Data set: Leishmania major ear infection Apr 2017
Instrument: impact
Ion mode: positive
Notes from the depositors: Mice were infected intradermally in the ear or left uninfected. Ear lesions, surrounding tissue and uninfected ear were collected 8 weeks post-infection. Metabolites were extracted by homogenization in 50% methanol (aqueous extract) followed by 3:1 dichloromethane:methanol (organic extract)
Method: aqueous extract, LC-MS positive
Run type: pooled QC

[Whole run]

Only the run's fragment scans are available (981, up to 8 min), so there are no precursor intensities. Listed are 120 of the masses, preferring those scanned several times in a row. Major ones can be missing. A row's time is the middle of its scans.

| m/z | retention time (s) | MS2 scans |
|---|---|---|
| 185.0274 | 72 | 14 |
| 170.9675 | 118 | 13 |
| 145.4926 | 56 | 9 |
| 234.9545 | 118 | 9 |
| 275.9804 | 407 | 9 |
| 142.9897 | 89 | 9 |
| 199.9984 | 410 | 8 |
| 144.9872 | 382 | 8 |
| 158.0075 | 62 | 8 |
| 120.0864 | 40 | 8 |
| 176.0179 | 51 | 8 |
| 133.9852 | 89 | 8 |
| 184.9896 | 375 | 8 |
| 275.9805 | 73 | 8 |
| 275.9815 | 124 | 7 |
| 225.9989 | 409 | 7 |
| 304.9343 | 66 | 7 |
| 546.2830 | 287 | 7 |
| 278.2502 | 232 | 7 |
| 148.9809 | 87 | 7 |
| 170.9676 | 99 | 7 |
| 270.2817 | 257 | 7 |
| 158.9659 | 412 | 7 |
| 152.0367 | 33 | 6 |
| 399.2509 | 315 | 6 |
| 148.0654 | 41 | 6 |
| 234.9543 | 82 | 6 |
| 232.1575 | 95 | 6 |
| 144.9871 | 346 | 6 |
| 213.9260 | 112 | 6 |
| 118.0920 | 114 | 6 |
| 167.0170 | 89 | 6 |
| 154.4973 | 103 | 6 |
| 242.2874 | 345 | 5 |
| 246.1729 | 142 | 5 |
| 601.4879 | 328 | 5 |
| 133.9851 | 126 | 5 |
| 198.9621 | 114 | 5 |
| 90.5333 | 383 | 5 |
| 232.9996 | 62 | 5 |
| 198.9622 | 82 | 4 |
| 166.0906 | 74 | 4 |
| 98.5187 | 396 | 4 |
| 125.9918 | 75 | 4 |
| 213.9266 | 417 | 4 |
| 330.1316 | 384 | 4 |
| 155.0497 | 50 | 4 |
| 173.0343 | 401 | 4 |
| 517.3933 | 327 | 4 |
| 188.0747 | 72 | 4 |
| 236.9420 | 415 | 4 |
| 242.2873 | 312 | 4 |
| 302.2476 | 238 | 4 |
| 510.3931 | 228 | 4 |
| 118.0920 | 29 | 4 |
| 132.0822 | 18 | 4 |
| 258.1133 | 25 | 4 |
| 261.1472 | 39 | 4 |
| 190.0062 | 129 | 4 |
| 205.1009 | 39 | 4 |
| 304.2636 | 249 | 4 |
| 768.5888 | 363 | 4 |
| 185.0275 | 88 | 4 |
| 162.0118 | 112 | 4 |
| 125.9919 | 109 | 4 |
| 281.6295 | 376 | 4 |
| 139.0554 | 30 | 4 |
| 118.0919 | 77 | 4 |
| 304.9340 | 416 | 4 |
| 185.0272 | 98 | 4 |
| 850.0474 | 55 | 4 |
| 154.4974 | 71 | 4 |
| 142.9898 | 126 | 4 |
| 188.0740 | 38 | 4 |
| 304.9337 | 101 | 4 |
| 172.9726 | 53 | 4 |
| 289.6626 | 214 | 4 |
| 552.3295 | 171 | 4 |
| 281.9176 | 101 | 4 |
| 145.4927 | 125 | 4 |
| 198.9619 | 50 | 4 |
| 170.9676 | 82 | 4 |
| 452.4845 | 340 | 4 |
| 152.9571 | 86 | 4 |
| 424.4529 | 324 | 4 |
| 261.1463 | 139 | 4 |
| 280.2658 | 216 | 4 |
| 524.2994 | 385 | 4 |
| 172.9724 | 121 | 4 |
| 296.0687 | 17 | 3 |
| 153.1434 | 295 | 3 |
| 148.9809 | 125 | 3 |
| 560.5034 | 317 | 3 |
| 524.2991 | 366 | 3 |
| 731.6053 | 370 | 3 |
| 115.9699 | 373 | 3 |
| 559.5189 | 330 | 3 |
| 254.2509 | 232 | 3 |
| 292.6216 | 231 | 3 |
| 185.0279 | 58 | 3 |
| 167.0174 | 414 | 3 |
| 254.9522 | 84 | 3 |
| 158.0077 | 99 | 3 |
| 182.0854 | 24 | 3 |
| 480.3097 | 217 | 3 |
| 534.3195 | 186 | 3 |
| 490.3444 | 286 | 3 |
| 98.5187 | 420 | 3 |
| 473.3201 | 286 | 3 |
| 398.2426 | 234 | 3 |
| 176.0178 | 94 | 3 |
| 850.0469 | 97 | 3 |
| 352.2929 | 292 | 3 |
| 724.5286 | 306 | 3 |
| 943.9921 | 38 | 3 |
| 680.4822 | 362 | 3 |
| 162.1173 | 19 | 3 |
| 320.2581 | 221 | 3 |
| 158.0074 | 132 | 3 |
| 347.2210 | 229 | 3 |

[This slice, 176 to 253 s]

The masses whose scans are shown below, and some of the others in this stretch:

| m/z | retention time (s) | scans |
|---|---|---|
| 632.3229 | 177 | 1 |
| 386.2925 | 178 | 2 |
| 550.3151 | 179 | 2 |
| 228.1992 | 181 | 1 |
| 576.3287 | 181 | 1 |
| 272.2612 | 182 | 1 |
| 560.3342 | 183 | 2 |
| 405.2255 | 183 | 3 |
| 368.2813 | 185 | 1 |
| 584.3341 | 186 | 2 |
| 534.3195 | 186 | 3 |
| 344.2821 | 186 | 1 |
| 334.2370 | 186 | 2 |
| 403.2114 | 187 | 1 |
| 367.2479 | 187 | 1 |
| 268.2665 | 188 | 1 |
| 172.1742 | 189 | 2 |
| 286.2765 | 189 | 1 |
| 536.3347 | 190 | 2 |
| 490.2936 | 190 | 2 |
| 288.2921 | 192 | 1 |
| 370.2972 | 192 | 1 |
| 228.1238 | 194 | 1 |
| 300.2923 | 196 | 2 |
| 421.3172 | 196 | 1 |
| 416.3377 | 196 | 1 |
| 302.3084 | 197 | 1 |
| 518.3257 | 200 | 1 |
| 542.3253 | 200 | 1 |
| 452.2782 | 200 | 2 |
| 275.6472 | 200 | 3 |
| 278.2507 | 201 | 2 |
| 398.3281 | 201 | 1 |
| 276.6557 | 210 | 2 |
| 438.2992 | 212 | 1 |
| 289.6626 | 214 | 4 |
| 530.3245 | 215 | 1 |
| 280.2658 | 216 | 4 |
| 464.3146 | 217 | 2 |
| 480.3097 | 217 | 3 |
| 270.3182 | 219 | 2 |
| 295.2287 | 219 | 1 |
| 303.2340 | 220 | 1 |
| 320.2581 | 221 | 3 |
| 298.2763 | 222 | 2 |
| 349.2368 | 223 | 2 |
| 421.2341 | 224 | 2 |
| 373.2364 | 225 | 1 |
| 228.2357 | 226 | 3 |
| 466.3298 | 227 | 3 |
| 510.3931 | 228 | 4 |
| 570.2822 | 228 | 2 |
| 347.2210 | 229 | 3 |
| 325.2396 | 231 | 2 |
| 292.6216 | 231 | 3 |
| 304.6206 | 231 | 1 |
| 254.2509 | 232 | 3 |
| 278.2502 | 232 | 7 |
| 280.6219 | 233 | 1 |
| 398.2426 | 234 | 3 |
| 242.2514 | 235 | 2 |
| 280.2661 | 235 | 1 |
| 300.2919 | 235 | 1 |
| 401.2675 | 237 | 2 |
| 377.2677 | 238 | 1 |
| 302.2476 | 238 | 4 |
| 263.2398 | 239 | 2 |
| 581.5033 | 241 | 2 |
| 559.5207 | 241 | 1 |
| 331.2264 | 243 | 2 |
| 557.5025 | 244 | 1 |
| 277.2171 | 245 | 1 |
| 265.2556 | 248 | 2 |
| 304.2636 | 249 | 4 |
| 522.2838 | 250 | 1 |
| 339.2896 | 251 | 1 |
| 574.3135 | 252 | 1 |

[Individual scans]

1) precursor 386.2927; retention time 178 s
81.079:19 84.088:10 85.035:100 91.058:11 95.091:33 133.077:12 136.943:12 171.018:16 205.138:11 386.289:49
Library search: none. No formula scored well.

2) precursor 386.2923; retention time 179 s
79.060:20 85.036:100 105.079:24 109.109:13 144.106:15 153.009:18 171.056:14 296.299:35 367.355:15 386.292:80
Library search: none. No formula scored well.

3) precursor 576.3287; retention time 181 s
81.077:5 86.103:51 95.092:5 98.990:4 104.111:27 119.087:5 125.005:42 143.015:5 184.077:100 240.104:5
Tentative composition C28H51NO9P+. Some main peaks are unassigned, so the spectrum may be mixed.

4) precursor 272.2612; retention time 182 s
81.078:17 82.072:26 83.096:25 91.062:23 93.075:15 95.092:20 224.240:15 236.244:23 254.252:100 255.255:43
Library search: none. No formula scored well. Neutral losses: H2O to 254.252.

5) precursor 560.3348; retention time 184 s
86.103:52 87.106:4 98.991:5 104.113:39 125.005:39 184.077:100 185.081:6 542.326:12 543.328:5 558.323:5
Likely formula C28H50NO8P ([M+H]+, ion C28H51NO8P+). Some main peaks are unassigned, so the spectrum may be mixed.

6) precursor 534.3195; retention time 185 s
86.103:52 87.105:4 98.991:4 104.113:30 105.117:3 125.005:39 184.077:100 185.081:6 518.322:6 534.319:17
Tentative composition C26H49NO8P+. This ion alone may not settle the call. Some main peaks are unassigned, so the spectrum may be mixed.

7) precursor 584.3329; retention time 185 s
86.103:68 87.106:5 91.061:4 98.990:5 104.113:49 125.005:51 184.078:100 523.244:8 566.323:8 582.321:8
Likely the lipid PC 22:5 (C30H50NO8P, [M+H]+). Some main peaks are unassigned, so the spectrum may be mixed.

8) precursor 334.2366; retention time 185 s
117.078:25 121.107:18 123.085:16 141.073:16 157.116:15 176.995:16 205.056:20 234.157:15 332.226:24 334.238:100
Tentative composition C20H32NO3+. This scan alone may not settle the call. Some main peaks are unassigned, so the spectrum may be mixed.

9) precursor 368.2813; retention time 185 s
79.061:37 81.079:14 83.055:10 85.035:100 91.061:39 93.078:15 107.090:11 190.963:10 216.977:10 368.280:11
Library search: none. No formula scored well.

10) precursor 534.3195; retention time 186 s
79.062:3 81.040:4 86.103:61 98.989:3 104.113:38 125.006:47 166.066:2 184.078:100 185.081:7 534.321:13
Tentative composition C26H49NO8P+. This ion alone may not settle the call. Some main peaks are unassigned, so the spectrum may be mixed.

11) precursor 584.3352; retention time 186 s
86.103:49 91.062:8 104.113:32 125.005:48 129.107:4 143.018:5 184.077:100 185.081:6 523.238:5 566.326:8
Likely the lipid PC 22:5 (C30H50NO8P, [M+H]+). Some main peaks are unassigned, so the spectrum may be mixed.

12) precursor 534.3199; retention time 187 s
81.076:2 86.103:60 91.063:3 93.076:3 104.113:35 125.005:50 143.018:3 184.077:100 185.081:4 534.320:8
Tentative composition C26H49NO8P+. This scan alone may not settle the call. Some main peaks are unassigned, so the spectrum may be mixed.

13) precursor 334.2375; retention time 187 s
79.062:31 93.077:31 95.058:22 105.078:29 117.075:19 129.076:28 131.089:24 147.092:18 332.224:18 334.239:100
Tentative composition C20H32NO3+. Some main peaks are unassigned, so the spectrum may be mixed.

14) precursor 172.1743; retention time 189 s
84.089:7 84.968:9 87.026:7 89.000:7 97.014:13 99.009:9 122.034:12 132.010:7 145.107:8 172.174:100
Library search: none. No formula scored well.

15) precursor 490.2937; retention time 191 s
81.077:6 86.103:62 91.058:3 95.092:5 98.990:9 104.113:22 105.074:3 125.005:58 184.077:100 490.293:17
Tentative composition C24H45NO7P+. Some main peaks are unassigned, so the spectrum may be mixed.

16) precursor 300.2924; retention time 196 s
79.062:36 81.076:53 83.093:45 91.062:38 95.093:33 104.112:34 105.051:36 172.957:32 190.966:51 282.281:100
Tentative composition C18H38NO2+. This scan alone may not settle the call. Some main peaks are unassigned, so the spectrum may be mixed.

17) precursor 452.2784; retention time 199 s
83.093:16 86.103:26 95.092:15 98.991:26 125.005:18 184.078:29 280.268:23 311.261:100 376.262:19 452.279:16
Tentative composition C21H43NO7P+.

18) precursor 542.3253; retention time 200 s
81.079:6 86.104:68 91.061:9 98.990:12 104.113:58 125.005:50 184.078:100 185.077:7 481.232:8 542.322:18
Tentatively the lipid LPC 20:5 (C28H48NO7P, [M+H]+). Some main peaks are unassigned, so the spectrum may be mixed.

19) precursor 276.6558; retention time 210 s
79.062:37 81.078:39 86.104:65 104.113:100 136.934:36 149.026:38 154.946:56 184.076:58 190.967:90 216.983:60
Reads as inorganic or metal-containing ion. This scan alone may not settle the call.

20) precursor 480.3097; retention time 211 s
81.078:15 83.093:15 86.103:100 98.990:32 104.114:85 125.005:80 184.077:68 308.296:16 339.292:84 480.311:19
Ion formula C23H47NO7P+; adduct and structure open. Some main peaks are unassigned, so the spectrum may be mixed.

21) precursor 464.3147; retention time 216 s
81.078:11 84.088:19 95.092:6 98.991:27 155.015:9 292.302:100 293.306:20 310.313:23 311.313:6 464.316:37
Likely the lipid LPE O-18:2 (C23H46NO6P, [M+H]+).
Fragment ions:
  464.316 = precursor
  310.313 = C20H40NO+
  292.302 = C20H38N+

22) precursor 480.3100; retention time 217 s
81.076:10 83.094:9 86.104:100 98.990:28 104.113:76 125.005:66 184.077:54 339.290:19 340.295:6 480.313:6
Ion formula C23H47NO7P+; adduct and structure open. Some main peaks are unassigned, so the spectrum may be mixed.

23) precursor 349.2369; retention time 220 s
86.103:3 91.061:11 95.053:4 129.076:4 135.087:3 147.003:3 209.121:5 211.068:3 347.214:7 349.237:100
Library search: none. No formula scored well.

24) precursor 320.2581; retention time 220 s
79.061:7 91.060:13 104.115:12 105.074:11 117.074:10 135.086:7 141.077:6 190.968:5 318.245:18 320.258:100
Tentative composition C20H34NO2+.

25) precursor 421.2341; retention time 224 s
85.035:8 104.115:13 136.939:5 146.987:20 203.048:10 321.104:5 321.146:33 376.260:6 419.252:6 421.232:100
[M+Na]+ of C18H39O7P; best candidate, uncertain: Tri(butoxyethyl)phosphate, CCCCOCCOP(=O)(OCCOCCCC)OCCOCCCC.

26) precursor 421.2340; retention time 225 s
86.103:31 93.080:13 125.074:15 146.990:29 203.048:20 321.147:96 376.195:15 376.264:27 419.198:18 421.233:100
[M+Na]+ of C18H39O7P; best candidate, uncertain: Tri(butoxyethyl)phosphate, CCCCOCCOP(=O)(OCCOCCCC)OCCOCCCC.

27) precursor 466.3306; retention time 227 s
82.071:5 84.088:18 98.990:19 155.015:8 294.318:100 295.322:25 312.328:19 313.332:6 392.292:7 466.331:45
Tentatively the lipid LPE O-18:1 (C23H48NO6P, [M+H]+). This scan alone may not settle the call.
Fragment ions:
  466.331 = precursor
  392.292 = C20H43NO4P+ (C3H6O2 lost)
  312.328 = C20H42NO+
  294.318 = C20H40N+

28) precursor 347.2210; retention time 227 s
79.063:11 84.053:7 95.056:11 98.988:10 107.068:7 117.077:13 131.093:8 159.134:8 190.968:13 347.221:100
Tentative composition C21H31O4+. This scan alone may not settle the call.

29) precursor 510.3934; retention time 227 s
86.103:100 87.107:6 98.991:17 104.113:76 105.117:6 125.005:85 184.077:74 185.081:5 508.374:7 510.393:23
Ion formula C26H57NO6P+; adduct and structure open. Some main peaks are unassigned, so the spectrum may be mixed.

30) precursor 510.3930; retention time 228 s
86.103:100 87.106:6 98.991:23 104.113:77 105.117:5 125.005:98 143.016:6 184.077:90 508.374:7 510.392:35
Ion formula C26H57NO6P+; adduct and structure open. Some main peaks are unassigned, so the spectrum may be mixed.

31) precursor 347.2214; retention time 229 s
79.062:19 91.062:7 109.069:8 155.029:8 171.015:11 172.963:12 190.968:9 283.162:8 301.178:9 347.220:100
Tentative composition C21H31O4+. This scan alone may not settle the call.

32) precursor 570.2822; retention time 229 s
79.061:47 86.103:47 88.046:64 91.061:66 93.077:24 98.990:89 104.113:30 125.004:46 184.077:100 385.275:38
Tentatively the lipid LPS 22:6 (C28H44NO9P, [M+H]+).

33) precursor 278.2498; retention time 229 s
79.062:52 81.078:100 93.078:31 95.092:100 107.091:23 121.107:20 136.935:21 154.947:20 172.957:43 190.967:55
Tentative composition C18H32NO+. This scan alone may not settle the call. Some main peaks are unassigned, so the spectrum may be mixed.

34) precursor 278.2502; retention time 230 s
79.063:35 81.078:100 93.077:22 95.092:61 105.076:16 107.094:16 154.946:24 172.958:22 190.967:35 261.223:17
Tentative composition C18H32NO+. This scan alone may not settle the call. Some main peaks are unassigned, so the spectrum may be mixed.

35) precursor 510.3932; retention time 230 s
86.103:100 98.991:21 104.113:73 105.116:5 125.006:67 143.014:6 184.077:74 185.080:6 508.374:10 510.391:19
Ion formula C26H57NO6P+; adduct and structure open. Some main peaks are unassigned, so the spectrum may be mixed.

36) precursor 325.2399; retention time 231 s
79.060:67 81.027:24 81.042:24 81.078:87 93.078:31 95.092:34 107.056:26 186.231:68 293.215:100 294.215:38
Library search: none. No formula scored well. Neutral losses: CH4O to 293.215.

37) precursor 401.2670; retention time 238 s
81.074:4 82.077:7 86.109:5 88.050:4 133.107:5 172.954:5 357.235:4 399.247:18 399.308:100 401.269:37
Tentative composition C23H38NaO4+. This spectrum alone may not be enough to confirm it. Some main peaks are unassigned, so the spectrum may be mixed.

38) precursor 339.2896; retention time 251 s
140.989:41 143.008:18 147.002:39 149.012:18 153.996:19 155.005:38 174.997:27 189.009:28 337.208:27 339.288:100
Tentative composition C21H39O3+. May be an in-source fragment. Some main peaks are unassigned, so the spectrum may be mixed.

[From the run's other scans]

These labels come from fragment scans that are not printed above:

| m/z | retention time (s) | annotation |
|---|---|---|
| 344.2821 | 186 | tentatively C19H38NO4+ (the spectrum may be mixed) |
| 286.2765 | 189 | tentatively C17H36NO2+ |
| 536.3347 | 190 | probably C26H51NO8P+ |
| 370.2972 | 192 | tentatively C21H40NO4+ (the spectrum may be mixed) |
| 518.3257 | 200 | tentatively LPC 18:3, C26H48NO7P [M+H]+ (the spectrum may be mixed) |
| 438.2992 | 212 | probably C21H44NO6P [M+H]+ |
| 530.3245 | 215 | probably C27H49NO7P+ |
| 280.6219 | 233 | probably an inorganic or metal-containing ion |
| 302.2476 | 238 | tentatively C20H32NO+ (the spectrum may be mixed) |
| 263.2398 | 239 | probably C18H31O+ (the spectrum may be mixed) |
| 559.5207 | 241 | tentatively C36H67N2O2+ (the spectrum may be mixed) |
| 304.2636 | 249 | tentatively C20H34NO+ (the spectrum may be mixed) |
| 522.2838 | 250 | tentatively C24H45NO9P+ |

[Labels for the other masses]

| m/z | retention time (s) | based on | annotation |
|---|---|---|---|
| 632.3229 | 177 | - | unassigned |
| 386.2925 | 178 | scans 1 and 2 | unassigned |
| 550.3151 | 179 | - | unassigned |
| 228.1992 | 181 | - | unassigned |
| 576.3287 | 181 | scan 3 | tentatively C28H51NO9P+ (the spectrum may be mixed) |
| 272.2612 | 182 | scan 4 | unassigned |
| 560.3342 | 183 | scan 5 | probably C28H50NO8P [M+H]+ (the spectrum may be mixed) |
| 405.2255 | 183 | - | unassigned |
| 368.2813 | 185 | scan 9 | unassigned |
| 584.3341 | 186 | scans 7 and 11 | likely PC 22:5, C30H50NO8P [M+H]+ (the spectrum may be mixed) |
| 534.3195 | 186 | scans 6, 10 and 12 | tentatively C26H49NO8P+ (the spectrum may be mixed) |
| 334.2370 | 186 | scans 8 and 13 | tentatively C20H32NO3+ (the spectrum may be mixed) |
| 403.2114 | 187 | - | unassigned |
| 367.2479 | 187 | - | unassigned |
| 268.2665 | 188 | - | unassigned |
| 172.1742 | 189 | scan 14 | unassigned |
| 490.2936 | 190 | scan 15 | tentatively C24H45NO7P+ (the spectrum may be mixed) |
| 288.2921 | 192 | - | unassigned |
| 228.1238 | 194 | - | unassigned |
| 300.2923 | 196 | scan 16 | tentatively C18H38NO2+ (the spectrum may be mixed) |
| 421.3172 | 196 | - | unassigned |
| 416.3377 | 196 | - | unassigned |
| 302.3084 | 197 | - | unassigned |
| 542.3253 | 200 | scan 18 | tentatively LPC 20:5, C28H48NO7P [M+H]+ (the spectrum may be mixed) |
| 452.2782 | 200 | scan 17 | tentatively C21H43NO7P+ |
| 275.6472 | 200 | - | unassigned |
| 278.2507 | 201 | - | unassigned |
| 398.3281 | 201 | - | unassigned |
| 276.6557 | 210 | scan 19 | probably an inorganic or metal-containing ion |
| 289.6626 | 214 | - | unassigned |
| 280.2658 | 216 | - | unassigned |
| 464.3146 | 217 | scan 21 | likely LPE O-18:2, C23H46NO6P [M+H]+ |
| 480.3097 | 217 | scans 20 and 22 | probably C23H47NO7P+ (the spectrum may be mixed) |
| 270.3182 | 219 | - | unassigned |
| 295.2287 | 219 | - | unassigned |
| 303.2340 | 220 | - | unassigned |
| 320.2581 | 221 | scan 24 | tentatively C20H34NO2+ |
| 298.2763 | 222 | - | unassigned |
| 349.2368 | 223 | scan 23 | unassigned |
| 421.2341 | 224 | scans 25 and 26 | tentatively Tri(butoxyethyl)phosphate, C18H39O7P [M+Na]+, usually a lab contaminant |
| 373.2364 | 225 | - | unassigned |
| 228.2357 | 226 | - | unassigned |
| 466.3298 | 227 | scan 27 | tentatively LPE O-18:1, C23H48NO6P [M+H]+ |
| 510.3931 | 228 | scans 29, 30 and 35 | probably C26H57NO6P+ (the spectrum may be mixed) |
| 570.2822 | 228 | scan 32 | tentatively LPS 22:6, C28H44NO9P [M+H]+ |
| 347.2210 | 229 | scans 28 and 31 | tentatively C21H31O4+ |
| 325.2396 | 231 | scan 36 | unassigned |
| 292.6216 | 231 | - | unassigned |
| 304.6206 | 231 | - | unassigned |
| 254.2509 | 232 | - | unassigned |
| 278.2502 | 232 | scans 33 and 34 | tentatively C18H32NO+ (the spectrum may be mixed) |
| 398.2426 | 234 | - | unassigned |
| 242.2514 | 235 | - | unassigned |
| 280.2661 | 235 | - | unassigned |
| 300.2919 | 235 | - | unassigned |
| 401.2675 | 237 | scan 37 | tentatively C23H38NaO4+ (the spectrum may be mixed) |
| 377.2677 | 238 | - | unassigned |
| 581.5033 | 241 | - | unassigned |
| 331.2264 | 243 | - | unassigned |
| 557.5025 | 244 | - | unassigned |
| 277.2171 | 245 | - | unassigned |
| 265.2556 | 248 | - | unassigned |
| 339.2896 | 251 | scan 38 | tentatively C21H39O3+ (the spectrum may be mixed) |
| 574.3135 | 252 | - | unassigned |